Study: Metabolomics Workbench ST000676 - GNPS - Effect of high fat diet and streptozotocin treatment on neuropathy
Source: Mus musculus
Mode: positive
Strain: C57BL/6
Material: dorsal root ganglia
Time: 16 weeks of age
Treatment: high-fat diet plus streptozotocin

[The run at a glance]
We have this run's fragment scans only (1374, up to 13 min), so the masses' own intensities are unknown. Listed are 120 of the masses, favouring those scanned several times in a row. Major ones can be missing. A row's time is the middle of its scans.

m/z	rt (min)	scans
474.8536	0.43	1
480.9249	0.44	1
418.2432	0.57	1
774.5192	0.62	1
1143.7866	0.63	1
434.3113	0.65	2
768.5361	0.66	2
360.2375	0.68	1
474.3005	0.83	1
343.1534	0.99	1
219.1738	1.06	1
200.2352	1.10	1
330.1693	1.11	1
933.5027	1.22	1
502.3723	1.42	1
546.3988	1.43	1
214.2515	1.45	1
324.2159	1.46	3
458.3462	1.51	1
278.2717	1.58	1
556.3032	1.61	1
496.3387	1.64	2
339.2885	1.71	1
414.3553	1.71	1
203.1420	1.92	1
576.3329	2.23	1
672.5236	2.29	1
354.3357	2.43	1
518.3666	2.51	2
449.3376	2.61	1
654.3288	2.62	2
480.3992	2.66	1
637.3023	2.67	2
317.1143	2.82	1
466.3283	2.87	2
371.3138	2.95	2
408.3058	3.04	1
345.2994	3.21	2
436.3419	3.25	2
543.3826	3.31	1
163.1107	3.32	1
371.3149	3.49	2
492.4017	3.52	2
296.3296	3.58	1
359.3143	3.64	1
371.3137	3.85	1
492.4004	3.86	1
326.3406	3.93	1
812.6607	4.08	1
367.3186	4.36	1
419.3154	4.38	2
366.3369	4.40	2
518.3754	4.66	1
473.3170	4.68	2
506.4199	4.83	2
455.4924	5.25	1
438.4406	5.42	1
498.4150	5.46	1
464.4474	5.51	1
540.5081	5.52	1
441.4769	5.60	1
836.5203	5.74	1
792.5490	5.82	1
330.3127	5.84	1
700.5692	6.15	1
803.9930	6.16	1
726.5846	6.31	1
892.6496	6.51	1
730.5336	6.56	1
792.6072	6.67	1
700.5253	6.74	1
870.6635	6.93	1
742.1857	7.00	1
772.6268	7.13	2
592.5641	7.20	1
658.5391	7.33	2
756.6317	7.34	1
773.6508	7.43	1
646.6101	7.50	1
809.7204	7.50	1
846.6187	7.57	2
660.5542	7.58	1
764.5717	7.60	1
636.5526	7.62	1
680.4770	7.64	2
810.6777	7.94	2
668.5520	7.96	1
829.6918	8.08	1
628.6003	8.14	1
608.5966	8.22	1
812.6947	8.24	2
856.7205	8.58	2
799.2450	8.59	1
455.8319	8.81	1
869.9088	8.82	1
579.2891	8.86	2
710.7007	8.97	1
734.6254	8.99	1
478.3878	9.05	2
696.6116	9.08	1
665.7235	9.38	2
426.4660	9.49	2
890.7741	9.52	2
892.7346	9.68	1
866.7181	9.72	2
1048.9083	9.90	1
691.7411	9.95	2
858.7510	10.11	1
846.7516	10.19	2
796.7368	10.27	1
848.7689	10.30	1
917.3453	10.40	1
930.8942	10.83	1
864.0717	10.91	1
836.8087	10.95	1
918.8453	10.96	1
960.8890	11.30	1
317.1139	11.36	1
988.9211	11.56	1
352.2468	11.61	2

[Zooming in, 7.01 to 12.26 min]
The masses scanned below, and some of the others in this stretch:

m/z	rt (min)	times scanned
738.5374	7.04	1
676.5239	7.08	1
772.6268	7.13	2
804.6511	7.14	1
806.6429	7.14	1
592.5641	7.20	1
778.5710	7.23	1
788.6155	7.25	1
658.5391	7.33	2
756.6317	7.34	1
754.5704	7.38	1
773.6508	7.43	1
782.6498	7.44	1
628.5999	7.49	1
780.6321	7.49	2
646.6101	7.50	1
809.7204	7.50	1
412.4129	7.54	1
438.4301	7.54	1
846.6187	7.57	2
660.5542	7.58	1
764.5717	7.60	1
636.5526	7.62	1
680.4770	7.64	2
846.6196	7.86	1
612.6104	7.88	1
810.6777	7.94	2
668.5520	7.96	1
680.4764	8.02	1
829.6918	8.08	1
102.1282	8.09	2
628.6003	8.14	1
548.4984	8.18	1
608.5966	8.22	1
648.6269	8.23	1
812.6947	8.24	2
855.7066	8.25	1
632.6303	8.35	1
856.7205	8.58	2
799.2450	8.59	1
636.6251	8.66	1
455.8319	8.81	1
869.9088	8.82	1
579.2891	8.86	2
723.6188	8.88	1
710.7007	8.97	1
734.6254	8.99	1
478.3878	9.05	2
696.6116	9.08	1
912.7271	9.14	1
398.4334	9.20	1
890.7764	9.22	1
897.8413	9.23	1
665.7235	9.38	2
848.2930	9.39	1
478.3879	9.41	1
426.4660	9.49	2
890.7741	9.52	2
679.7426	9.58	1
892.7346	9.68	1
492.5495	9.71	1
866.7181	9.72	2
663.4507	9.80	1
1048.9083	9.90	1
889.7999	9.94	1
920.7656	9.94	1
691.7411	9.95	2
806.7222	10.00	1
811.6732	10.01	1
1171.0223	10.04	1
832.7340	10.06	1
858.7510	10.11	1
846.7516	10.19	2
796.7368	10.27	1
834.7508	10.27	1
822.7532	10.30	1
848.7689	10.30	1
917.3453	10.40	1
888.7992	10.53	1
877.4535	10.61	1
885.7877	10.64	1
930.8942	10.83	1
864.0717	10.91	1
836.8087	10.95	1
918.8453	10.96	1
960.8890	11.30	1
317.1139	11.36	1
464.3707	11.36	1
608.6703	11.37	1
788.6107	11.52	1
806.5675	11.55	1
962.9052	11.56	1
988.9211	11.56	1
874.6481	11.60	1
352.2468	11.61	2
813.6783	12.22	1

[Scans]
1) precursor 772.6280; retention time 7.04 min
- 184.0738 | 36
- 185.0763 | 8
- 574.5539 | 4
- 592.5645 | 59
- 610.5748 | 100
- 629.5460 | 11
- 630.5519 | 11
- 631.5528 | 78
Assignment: Neutral losses: C6H10O5 to 610.5748, C6H12O6 to 592.5645.

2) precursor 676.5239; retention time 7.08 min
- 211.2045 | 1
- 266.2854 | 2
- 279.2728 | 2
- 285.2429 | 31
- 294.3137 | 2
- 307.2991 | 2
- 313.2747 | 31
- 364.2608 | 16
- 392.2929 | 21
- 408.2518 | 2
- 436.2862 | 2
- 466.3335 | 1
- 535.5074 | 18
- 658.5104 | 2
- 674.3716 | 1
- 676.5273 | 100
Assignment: A weak lead: PE O-32:1, C37H74NO7P, [M+H]+. (p = 0.60).
Peak assignments:
- 676.5273 C37H75NO7P+ precursor
- 535.5074 C35H67O3+ loss of C2H8NO4P
- 408.2518 C19H39NO6P+
- 392.2929 C20H43NO4P+
- 313.2747 C19H37O3+
- 307.2991 C21H39O+
- 294.3137 C20H40N+
- 285.2429 C17H33O3+
- 266.2854 C18H36N+

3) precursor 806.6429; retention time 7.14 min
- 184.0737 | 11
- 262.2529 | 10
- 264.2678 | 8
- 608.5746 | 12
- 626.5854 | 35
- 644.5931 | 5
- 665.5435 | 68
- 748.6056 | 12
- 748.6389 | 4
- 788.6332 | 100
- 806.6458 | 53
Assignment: Composition C48H88NO8+; not identified further.

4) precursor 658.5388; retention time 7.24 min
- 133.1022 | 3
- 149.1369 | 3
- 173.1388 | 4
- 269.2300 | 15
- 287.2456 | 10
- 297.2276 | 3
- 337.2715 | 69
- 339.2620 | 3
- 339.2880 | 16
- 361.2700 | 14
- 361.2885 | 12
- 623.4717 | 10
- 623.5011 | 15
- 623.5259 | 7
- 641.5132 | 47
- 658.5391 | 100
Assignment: Level 3: DG 18:2_20:4 | C41H68O5 | [M+NH4]+.
Peak assignments:
- 658.5391 C41H72NO5+ precursor
- 641.5132 C41H69O5+ loss of NH3
- 623.5259 C41H69NO3+•
- 623.5011 C41H67O4+ loss of H2O + NH3
- 361.2885 C27H37+
- 339.2880 C21H39O3+
- 337.2715 C21H37O3+

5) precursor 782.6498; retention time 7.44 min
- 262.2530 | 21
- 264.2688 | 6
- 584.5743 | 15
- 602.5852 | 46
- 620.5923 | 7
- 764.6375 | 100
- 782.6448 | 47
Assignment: Likely formula C46H87NO8 ([M+H]+, ion C46H88NO8+). (p = 0.97).
Peak assignments:
- 782.6448 C46H88NO8+ precursor
- 764.6375 C46H86NO7+ loss of H2O
- 602.5852 C40H76NO2+ loss of C6H12O6
- 584.5743 C40H74NO+ loss of C6H14O7
- 264.2688 C18H34N+
- 262.2530 C18H32N+

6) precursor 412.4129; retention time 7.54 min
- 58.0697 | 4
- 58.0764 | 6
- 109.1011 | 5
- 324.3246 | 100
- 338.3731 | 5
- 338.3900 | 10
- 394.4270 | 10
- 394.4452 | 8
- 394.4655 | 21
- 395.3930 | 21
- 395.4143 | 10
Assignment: Ion formula probably C26H54NO2+. (p = 0.76).
Candidates for C26H50O2 [M+NH4]+, with the chance of each:
- [(Z)-octadec-9-enyl] octanoate, CCCCCCCCC=CCCCCCCCCOC(=O)CCCCCCC: 8%
- 2-methylpropyl (Z)-docos-13-enoate, CCCCCCCCC=CCCCCCCCCCCCC(=O)OCC(C)C: 4%
- other: 88%
Peak assignments:
- 324.3246 C21H42NO+ loss of C5H12O
- 109.1011 C8H13+

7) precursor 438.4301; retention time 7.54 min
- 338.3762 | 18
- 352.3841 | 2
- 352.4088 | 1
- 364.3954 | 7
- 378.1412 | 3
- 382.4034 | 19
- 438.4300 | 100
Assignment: Formula candidates: C28H56NO2+, score 0.76. If C28H56NO2+: fragment formulas: 382.4034 C25H52NO+, 364.3954 C25H50N+, 338.3762 C23H48N+.

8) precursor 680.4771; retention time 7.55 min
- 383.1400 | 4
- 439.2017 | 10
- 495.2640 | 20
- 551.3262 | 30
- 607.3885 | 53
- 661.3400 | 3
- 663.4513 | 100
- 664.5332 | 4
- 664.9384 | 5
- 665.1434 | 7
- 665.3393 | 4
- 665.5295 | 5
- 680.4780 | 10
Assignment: [M+NH4]+ of C42H63O4P; best candidate, uncertain: Tris(2,4-di-tert-butylphenyl)phosphate, CC(C)(C)c1ccc(OP(=O)(Oc2ccc(C(C)(C)C)cc2C(C)(C)C)Oc2ccc(C(C)(C)C)cc2C(C)(C)C)c(C(C)(C)C)c1. (p = 0.60). Class: Organic phosphoric acids and derivatives.
Candidates for C42H63O4P [M+NH4]+, with the chance of each:
- Tris(2,4-di-tert-butylphenyl)phosphate, CC(C)(C)c1ccc(OP(=O)(Oc2ccc(C(C)(C)C)cc2C(C)(C)C)Oc2ccc(C(C)(C)C)cc2C(C)(C)C)c(C(C)(C)C)c1: 60%
- tris(3,5-ditert-butylphenyl) phosphate, CC(C)(C)c1cc(OP(=O)(Oc2cc(C(C)(C)C)cc(C(C)(C)C)c2)Oc2cc(C(C)(C)C)cc(C(C)(C)C)c2)cc(C(C)(C)C)c1: 4%
- other: 36%
Peak assignments:
- 680.4780 C42H67NO4P+ precursor
- 663.4513 C42H64O4P+ loss of NH3
- 607.3885 C38H56O4P+ loss of C4H11N
- 551.3262 C34H48O4P+ loss of C8H19N
- 495.2640 C30H40O4P+ loss of C12H27N
- 439.2017 C26H32O4P+
- 383.1400 C22H24O4P+

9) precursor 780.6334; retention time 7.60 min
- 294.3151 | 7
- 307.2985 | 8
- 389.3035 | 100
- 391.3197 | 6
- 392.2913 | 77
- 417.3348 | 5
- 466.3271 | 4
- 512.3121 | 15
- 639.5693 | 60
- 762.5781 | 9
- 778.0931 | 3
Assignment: Likely the lipid HexCer 38:0;O2 (C44H87NO8, [M+Na]+). This ion alone may not settle the call. (p = 0.76).
Peak assignments:
- 294.3151 C20H40N+

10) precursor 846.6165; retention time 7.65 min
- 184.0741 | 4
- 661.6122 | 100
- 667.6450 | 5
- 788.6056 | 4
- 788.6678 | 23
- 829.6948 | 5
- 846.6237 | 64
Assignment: [M+H]+ of PS 40:1, C46H88NO10P (rule-based lipid annotation).
Peak assignments:
- 846.6237 C46H89NO10P+ precursor
- 661.6122 C43H81O4+ loss of C3H8NO6P

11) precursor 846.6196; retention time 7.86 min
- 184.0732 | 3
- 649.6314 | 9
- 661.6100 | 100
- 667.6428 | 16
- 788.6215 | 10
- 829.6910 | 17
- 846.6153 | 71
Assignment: [M+H]+ of PS 40:1, C46H88NO10P (rule-based lipid annotation).
Peak assignments:
- 846.6153 C46H89NO10P+ precursor
- 661.6100 C43H81O4+ loss of C3H8NO6P

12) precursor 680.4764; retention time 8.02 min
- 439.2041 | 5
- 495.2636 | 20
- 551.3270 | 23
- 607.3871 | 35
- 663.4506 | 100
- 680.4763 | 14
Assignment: [M+NH4]+ of C42H63O4P; best candidate, uncertain: Tris(2,4-di-tert-butylphenyl)phosphate, CC(C)(C)c1ccc(OP(=O)(Oc2ccc(C(C)(C)C)cc2C(C)(C)C)Oc2ccc(C(C)(C)C)cc2C(C)(C)C)c(C(C)(C)C)c1. (p = 0.61).
Candidates for C42H63O4P [M+NH4]+, with the chance of each:
- Tris(2,4-di-tert-butylphenyl)phosphate, CC(C)(C)c1ccc(OP(=O)(Oc2ccc(C(C)(C)C)cc2C(C)(C)C)Oc2ccc(C(C)(C)C)cc2C(C)(C)C)c(C(C)(C)C)c1: 61%
- tris(3,5-ditert-butylphenyl) phosphate, CC(C)(C)c1cc(OP(=O)(Oc2cc(C(C)(C)C)cc(C(C)(C)C)c2)Oc2cc(C(C)(C)C)cc(C(C)(C)C)c2)cc(C(C)(C)C)c1: 4%
- other: 35%
Peak assignments:
- 680.4763 C42H67NO4P+ precursor
- 663.4506 C42H64O4P+ loss of NH3
- 607.3871 C38H56O4P+ loss of C4H11N
- 551.3270 C34H48O4P+ loss of C8H19N
- 495.2636 C30H40O4P+ loss of C12H27N
- 439.2041 C26H32O4P+

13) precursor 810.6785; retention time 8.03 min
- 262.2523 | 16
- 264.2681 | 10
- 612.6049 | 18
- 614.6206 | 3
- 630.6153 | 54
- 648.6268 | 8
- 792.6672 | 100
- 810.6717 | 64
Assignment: C48H91NO8, [M+H]+: HexCer 42:2;O2 or an isomer (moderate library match). Only the total of carbons and double bonds is known.
Peak assignments:
- 810.6717 C48H92NO8+ precursor
- 792.6672 C48H90NO7+ loss of H2O
- 612.6049 C42H78NO+ loss of C6H14O7
- 262.2523 C18H32N+

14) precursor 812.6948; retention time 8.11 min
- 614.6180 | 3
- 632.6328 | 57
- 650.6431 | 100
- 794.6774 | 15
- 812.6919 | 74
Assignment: Likely formula C48H93NO8 ([M+H]+, ion C48H94NO8+). (p = 0.98). Class: Sphingolipids.
Peak assignments:
- 812.6919 C48H94NO8+ precursor
- 650.6431 C42H84NO3+ loss of C6H10O5
- 632.6328 C42H82NO2+ loss of C6H12O6

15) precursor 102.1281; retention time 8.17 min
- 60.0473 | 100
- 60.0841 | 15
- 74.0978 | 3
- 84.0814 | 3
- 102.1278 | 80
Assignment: Ion formula probably C6H16N+.

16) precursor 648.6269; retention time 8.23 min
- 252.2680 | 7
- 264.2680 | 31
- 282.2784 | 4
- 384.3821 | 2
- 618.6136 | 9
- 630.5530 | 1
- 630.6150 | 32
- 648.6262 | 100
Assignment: ceramide; Cer 18:1;O2/24:1; C42H81NO3; [M+H]+. Double-bond positions are not determined.
Peak assignments:
- 648.6262 C42H82NO3+ precursor
- 630.6150 C42H80NO2+ loss of H2O
- 618.6136 C41H80NO2+ loss of CH2O
- 384.3821 C24H50NO2+
- 282.2784 C18H36NO+
- 264.2680 C18H34N+
- 252.2680 C17H34N+

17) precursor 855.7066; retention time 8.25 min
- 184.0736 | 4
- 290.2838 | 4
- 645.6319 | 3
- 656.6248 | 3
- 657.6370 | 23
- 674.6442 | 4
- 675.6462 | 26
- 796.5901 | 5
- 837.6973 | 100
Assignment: Ion formula probably C50H96NO9+. The selected precursor is its M+1 isotope peak.

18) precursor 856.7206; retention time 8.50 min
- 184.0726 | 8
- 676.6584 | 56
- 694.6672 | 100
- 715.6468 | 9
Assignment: [M+H-H2O]+ of HexCer 44:0;O4, C50H99NO10. (p = 0.98).
Peak assignments:
- 715.6468 C43H87O7+ loss of C7H11NO2
- 694.6672 C44H88NO4+ loss of C6H10O5
- 676.6584 C44H86NO3+ loss of C6H12O6

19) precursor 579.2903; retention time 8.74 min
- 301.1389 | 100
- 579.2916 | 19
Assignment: Ion formula probably C32H44NaO8+. (p = 0.90).
Peak assignments:
- 579.2916 C32H44NaO8+ precursor
- 301.1389 C16H22NaO4+

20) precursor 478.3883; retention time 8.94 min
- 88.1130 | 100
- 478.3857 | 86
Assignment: Ion formula probably C29H52NO4+. (p = 0.73). Class: Steroids and steroid derivatives.
Peak assignments:
- 478.3857 C29H52NO4+ precursor
- 88.1130 C5H14N+

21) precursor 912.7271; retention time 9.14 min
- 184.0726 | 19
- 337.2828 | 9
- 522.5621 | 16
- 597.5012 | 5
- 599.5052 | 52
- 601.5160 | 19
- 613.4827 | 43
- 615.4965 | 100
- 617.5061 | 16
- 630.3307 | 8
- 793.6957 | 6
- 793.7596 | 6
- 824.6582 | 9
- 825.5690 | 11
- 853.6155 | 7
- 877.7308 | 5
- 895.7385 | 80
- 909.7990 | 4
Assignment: Ion formula probably C56H98NO8+. (p = 0.56).
Peak assignments:
- 824.6582 C55H86NO4+
- 615.4965 C39H67O5+
- 613.4827 C39H65O5+
- 601.5160 C39H69O4+
- 599.5052 C39H67O4+
- 522.5621 C35H72NO+

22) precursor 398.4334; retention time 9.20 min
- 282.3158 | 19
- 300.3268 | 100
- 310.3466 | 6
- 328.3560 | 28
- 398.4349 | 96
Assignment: Composition C26H56NO+; not identified further. (p = 1.00).
Peak assignments:
- 398.4349 C26H56NO+ precursor
- 328.3560 C21H46NO+ loss of C5H10
- 310.3466 C21H44N+ loss of C5H12O
- 300.3268 C19H42NO+ loss of C7H14
- 282.3158 C19H40N+ loss of C7H16O

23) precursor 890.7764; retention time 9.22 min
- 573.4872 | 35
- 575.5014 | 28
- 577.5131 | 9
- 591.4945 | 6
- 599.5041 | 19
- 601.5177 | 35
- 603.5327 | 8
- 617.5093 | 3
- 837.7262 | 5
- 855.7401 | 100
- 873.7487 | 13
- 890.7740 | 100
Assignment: Likely formula C55H100O7 ([M+NH4]+, ion C55H104NO7+). (p = 0.98). Class: Glycerolipids.
Peak assignments:
- 890.7740 C55H104NO7+ precursor
- 873.7487 C55H101O7+ loss of NH3
- 855.7401 C55H99O6+ loss of H2O + NH3
- 837.7262 C55H97O5+ loss of 2 H2O + NH3
- 603.5327 C39H71O4+
- 601.5177 C39H69O4+
- 591.4945 C37H67O5+
- 575.5014 C37H67O4+
- 573.4872 C37H65O4+

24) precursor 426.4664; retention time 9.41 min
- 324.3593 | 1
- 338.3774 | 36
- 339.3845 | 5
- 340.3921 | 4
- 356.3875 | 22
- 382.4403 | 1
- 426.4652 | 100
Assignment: Composition C28H60NO+; not identified further. (p = 0.98). Class: Organonitrogen compounds.
Peak assignments:
- 426.4652 C28H60NO+ precursor
- 382.4403 C26H56N+ loss of C2H4O
- 356.3875 C23H50NO+ loss of C5H10
- 340.3921 C23H50N+ loss of C5H10O
- 338.3774 C23H48N+ loss of C5H12O

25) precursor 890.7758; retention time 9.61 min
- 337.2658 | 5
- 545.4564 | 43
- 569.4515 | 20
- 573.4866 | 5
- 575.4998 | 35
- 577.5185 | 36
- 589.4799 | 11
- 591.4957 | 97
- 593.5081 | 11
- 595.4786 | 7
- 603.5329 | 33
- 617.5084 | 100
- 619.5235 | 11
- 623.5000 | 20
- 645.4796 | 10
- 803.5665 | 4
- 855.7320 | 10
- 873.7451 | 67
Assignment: Composition C55H104NO7+; not identified further. (p = 0.99).
Peak assignments:
- 603.5329 C39H71O4+
- 591.4957 C37H67O5+
- 589.4799 C37H65O5+
- 577.5185 C37H69O4+
- 575.4998 C37H67O4+
- 573.4866 C37H65O4+
- 545.4564 C35H61O4+

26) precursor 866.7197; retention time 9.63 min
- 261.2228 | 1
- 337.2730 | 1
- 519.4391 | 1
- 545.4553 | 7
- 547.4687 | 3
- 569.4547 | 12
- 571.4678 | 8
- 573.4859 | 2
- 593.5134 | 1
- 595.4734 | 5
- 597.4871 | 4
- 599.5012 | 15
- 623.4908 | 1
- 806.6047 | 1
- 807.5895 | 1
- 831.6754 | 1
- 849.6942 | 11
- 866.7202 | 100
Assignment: [M+NH4]+ of TG 52:7, C55H92O6 (rule-based lipid annotation). Sum composition; the individual chains are not resolved.
Peak assignments:
- 866.7202 C55H96NO6+ precursor
- 849.6942 C55H93O6+ loss of NH3
- 599.5012 C39H67O4+
- 597.4871 C39H65O4+
- 595.4734 C39H63O4+
- 593.5134 C37H69O5+
- 573.4859 C37H65O4+
- 571.4678 C37H63O4+
- 569.4547 C37H61O4+
- 547.4687 C35H63O4+
- 545.4553 C35H61O4+
- 519.4391 C33H59O4+
- 337.2730 C21H37O3+

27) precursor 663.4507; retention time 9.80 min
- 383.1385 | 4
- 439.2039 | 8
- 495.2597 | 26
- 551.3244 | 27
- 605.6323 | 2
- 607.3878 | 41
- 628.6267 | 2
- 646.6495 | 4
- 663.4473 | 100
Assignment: [M+H]+ of Tris(2,4-di-tert-butylphenyl)phosphate (C42H63O4P); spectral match. CC(C)(C)c1ccc(OP(=O)(Oc2ccc(C(C)(C)C)cc2C(C)(C)C)Oc2ccc(C(C)(C)C)cc2C(C)(C)C)c(C(C)(C)C)c1 A positional isomer or stereoisomer could give the same spectrum.
Peak assignments:
- 663.4473 C42H64O4P+ precursor
- 607.3878 C38H56O4P+ loss of C4H8
- 551.3244 C34H48O4P+ loss of C8H16
- 439.2039 C26H32O4P+
- 383.1385 C22H24O4P+

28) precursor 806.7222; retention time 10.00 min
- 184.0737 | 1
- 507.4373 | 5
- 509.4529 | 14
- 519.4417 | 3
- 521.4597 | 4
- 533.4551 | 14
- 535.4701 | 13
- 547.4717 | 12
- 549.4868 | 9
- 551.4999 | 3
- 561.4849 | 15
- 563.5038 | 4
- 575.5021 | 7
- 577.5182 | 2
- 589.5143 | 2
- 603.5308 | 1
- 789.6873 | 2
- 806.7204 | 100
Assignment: Level 3: TG 47:2 | C50H92O6 | [M+NH4]+. Sum composition; the individual chains are not resolved.
Peak assignments:
- 806.7204 C50H96NO6+ precursor
- 603.5308 C39H71O4+
- 589.5143 C38H69O4+
- 577.5182 C37H69O4+
- 575.5021 C37H67O4+
- 563.5038 C36H67O4+
- 561.4849 C36H65O4+
- 551.4999 C35H67O4+
- 549.4868 C35H65O4+
- 547.4717 C35H63O4+
- 535.4701 C34H63O4+
- 533.4551 C34H61O4+
- 519.4417 C33H59O4+
- 509.4529 C32H61O4+
- 507.4373 C32H59O4+

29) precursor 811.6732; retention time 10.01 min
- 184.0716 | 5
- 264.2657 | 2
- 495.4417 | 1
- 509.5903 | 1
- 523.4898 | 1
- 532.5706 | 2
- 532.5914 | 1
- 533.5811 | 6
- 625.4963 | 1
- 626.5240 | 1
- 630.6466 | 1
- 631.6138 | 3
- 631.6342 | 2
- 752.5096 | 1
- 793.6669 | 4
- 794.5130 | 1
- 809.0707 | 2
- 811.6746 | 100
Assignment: Comes out with scan 28, and the two masses fit one molecule, C50H92O6, as [M+NH4]+ there and [M+Na]+ here. Without that clue: Neutral losses: H2O to 793.6669, C6H12O6 to 631.6138.

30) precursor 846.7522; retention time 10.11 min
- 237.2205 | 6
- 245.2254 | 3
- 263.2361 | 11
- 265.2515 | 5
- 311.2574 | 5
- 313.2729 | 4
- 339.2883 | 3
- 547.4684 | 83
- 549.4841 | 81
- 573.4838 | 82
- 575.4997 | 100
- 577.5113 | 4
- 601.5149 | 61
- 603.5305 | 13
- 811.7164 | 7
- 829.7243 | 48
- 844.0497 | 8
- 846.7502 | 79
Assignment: [M+NH4]+ of TG 50:3, C53H96O6 (rule-based lipid annotation).
Peak assignments:
- 846.7502 C53H100NO6+ precursor
- 829.7243 C53H97O6+ loss of NH3
- 811.7164 C53H95O5+ loss of H2O + NH3
- 603.5305 C39H71O4+
- 601.5149 C39H69O4+
- 575.4997 C37H67O4+
- 573.4838 C37H65O4+
- 549.4841 C35H65O4+
- 547.4684 C35H63O4+
- 311.2574 C19H35O3+
- 265.2515 C18H33O+
- 263.2361 C18H31O+
- 237.2205 C16H29O+

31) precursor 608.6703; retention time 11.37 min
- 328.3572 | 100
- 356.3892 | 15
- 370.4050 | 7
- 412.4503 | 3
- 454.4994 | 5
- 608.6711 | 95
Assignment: Composition C41H86NO+; not identified further. (p = 0.99).
Peak assignments:
- 608.6711 C41H86NO+ precursor
- 454.4994 C30H64NO+ loss of C11H22
- 370.4050 C24H52NO+
- 356.3892 C23H50NO+
- 328.3572 C21H46NO+

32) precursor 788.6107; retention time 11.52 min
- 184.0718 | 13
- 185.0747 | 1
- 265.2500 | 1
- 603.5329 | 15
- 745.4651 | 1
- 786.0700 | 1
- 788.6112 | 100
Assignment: Level 3: PC 36:1 | C44H86NO8P | [M+H]+. Sum composition; the individual chains are not resolved.
Peak assignments:
- 788.6112 C44H87NO8P+ precursor
- 603.5329 C39H71O4+
- 184.0718 C5H15NO4P+

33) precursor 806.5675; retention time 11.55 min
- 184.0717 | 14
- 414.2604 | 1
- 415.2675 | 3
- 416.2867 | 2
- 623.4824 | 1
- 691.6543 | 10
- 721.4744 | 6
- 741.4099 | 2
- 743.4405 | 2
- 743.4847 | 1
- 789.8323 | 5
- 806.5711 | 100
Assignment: Lipid: PC 38:6 (C46H80NO8P, [M+H]+).
Peak assignments:
- 806.5711 C46H81NO8P+ precursor
- 721.4744 C41H70O8P+ loss of C5H11N
- 414.2604 C18H41NO7P+

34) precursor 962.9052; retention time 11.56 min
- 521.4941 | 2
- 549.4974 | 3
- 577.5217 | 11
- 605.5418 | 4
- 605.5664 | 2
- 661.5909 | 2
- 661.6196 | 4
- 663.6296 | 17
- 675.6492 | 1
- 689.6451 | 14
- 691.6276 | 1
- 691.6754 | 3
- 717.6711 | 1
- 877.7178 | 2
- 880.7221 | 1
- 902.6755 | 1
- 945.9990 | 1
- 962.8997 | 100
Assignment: Level 3: TG 58:1 | C61H116O6 | [M+NH4]+. Only the total of carbons and double bonds is known.
Peak assignments:
- 962.8997 C61H120NO6+ precursor
- 717.6711 C47H89O4+
- 689.6451 C45H85O4+
- 663.6296 C43H83O4+
- 577.5217 C37H69O4+

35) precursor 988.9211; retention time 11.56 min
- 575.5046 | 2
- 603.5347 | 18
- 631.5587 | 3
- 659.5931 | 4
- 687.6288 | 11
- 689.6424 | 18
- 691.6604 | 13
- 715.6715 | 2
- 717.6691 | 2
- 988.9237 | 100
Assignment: Lipid: TG 60:2 (C63H118O6, [M+NH4]+). Only the total of carbons and double bonds is known.
Peak assignments:
- 988.9237 C63H122NO6+ precursor
- 691.6604 C45H87O4+
- 689.6424 C45H85O4+
- 687.6288 C45H83O4+
- 659.5931 C43H79O4+
- 603.5347 C39H71O4+
- 575.5046 C37H67O4+

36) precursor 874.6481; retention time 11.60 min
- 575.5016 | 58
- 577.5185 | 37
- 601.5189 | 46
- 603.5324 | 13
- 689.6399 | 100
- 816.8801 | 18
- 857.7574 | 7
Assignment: Fragments are those of a phosphatidylserine. Mass fits PS 42:1, C48H92NO10P, as [M+H]+.
Peak assignments:
- 689.6399 C45H85O4+ loss of C3H8NO6P
- 603.5324 C39H71O4+
- 601.5189 C39H69O4+
- 577.5185 C37H69O4+
- 575.5016 C37H67O4+

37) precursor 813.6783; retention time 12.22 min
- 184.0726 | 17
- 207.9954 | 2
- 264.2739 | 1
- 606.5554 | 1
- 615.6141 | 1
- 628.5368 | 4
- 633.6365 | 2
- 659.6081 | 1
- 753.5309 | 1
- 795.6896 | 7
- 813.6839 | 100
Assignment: sphingomyelin; SM 42:2;O2; C47H93N2O6P; [M+H]+.
Peak assignments:
- 813.6839 C47H94N2O6P+ precursor
- 633.6365 C46H81+
- 615.6141 C41H79N2O+ loss of C6H15O5P
- 606.5554 C35H77NO4P+
- 184.0726 C5H15NO4P+

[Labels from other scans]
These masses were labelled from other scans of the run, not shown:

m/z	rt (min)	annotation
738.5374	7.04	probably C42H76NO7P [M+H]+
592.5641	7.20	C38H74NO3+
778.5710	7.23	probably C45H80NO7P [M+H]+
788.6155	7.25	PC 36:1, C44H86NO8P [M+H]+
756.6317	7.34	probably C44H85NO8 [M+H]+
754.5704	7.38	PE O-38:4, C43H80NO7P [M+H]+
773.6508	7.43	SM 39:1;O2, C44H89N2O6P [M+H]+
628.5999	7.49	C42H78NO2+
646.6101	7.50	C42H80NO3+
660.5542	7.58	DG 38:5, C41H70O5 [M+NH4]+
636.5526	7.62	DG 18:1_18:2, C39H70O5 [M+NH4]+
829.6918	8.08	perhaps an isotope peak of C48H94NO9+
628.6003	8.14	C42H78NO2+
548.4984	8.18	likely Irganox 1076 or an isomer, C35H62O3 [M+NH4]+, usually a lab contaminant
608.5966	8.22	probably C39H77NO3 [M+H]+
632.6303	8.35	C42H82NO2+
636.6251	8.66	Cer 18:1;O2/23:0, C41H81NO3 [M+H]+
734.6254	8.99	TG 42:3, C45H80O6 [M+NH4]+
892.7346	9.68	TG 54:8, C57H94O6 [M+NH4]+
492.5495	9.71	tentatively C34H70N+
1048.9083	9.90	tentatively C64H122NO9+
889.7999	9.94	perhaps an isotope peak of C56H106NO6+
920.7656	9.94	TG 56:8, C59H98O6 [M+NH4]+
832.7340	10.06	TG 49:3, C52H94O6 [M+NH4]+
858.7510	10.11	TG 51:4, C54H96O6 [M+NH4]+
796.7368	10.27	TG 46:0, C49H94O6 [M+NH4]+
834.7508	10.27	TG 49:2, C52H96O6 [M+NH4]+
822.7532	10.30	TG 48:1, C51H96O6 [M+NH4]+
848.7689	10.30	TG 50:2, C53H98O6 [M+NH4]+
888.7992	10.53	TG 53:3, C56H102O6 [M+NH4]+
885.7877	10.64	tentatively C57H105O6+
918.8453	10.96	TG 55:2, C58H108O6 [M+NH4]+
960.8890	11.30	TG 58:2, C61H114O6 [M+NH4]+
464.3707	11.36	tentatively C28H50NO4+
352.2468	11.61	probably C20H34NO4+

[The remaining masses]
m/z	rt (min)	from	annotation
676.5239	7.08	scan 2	tentatively PE O-32:1, C37H74NO7P [M+H]+
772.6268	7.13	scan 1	unknown
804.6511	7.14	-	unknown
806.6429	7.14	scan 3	probably C48H88NO8+
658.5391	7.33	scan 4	DG 18:2_20:4, C41H68O5 [M+NH4]+
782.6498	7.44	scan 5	probably C46H87NO8 [M+H]+
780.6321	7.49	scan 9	likely HexCer 38:0;O2, C44H87NO8 [M+Na]+
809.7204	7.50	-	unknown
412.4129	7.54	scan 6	tentatively C26H54NO2+
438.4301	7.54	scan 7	unknown
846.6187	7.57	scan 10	PS 40:1, C46H88NO10P [M+H]+
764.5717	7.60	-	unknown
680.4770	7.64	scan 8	tentatively Tris(2,4-di-tert-butylphenyl)phosphate, C42H63O4P [M+NH4]+, usually a lab contaminant
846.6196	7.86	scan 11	PS 40:1, C46H88NO10P [M+H]+
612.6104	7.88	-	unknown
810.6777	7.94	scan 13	tentatively HexCer 42:2;O2 or an isomer, C48H91NO8 [M+H]+
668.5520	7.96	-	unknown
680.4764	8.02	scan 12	tentatively Tris(2,4-di-tert-butylphenyl)phosphate, C42H63O4P [M+NH4]+, usually a lab contaminant
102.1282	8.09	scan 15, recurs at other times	tentatively C6H16N+ (perhaps background, or a peak's tail)
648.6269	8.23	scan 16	Cer 18:1;O2/24:1, C42H81NO3 [M+H]+
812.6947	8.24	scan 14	probably C48H93NO8 [M+H]+
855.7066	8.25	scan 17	perhaps an isotope peak of C50H96NO9+
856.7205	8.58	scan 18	HexCer 44:0;O4, C50H99NO10 [M+H-H2O]+
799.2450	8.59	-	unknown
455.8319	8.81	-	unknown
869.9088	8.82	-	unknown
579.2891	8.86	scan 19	tentatively C32H44NaO8+
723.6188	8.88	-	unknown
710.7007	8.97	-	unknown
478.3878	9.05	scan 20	tentatively C29H52NO4+
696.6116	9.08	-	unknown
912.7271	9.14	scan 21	tentatively C56H98NO8+
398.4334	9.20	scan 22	C26H56NO+
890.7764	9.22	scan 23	probably C55H100O7 [M+NH4]+
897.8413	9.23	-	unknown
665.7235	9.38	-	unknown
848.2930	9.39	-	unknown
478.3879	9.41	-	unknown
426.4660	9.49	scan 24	C28H60NO+
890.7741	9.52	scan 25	C55H104NO7+
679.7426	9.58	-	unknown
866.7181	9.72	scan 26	TG 52:7, C55H92O6 [M+NH4]+
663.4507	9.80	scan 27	putatively Tris(2,4-di-tert-butylphenyl)phosphate, C42H63O4P [M+H]+, usually a lab contaminant
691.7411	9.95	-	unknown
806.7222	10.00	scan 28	TG 47:2, C50H92O6 [M+NH4]+
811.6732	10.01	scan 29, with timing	probably [M+Na]+ of the molecule that gives 806.7222 (TG 47:2)
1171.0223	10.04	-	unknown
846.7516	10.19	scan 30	TG 50:3, C53H96O6 [M+NH4]+
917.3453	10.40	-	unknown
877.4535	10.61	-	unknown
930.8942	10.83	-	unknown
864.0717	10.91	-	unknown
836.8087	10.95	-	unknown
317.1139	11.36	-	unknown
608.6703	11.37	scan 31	C41H86NO+
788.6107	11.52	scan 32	PC 36:1, C44H86NO8P [M+H]+
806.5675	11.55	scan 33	PC 38:6, C46H80NO8P [M+H]+
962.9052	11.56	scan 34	TG 58:1, C61H116O6 [M+NH4]+
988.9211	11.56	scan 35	TG 60:2, C63H118O6 [M+NH4]+
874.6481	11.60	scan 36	PS 42:1, C48H92NO10P [M+H]+
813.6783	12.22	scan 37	SM 42:2;O2, C47H93N2O6P [M+H]+

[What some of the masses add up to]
- At 10.00 min, 2 masses probably come from one molecule, TG 47:2 (C50H92O6): 806.7222 [M+NH4]+ and 811.6732 [M+Na]+.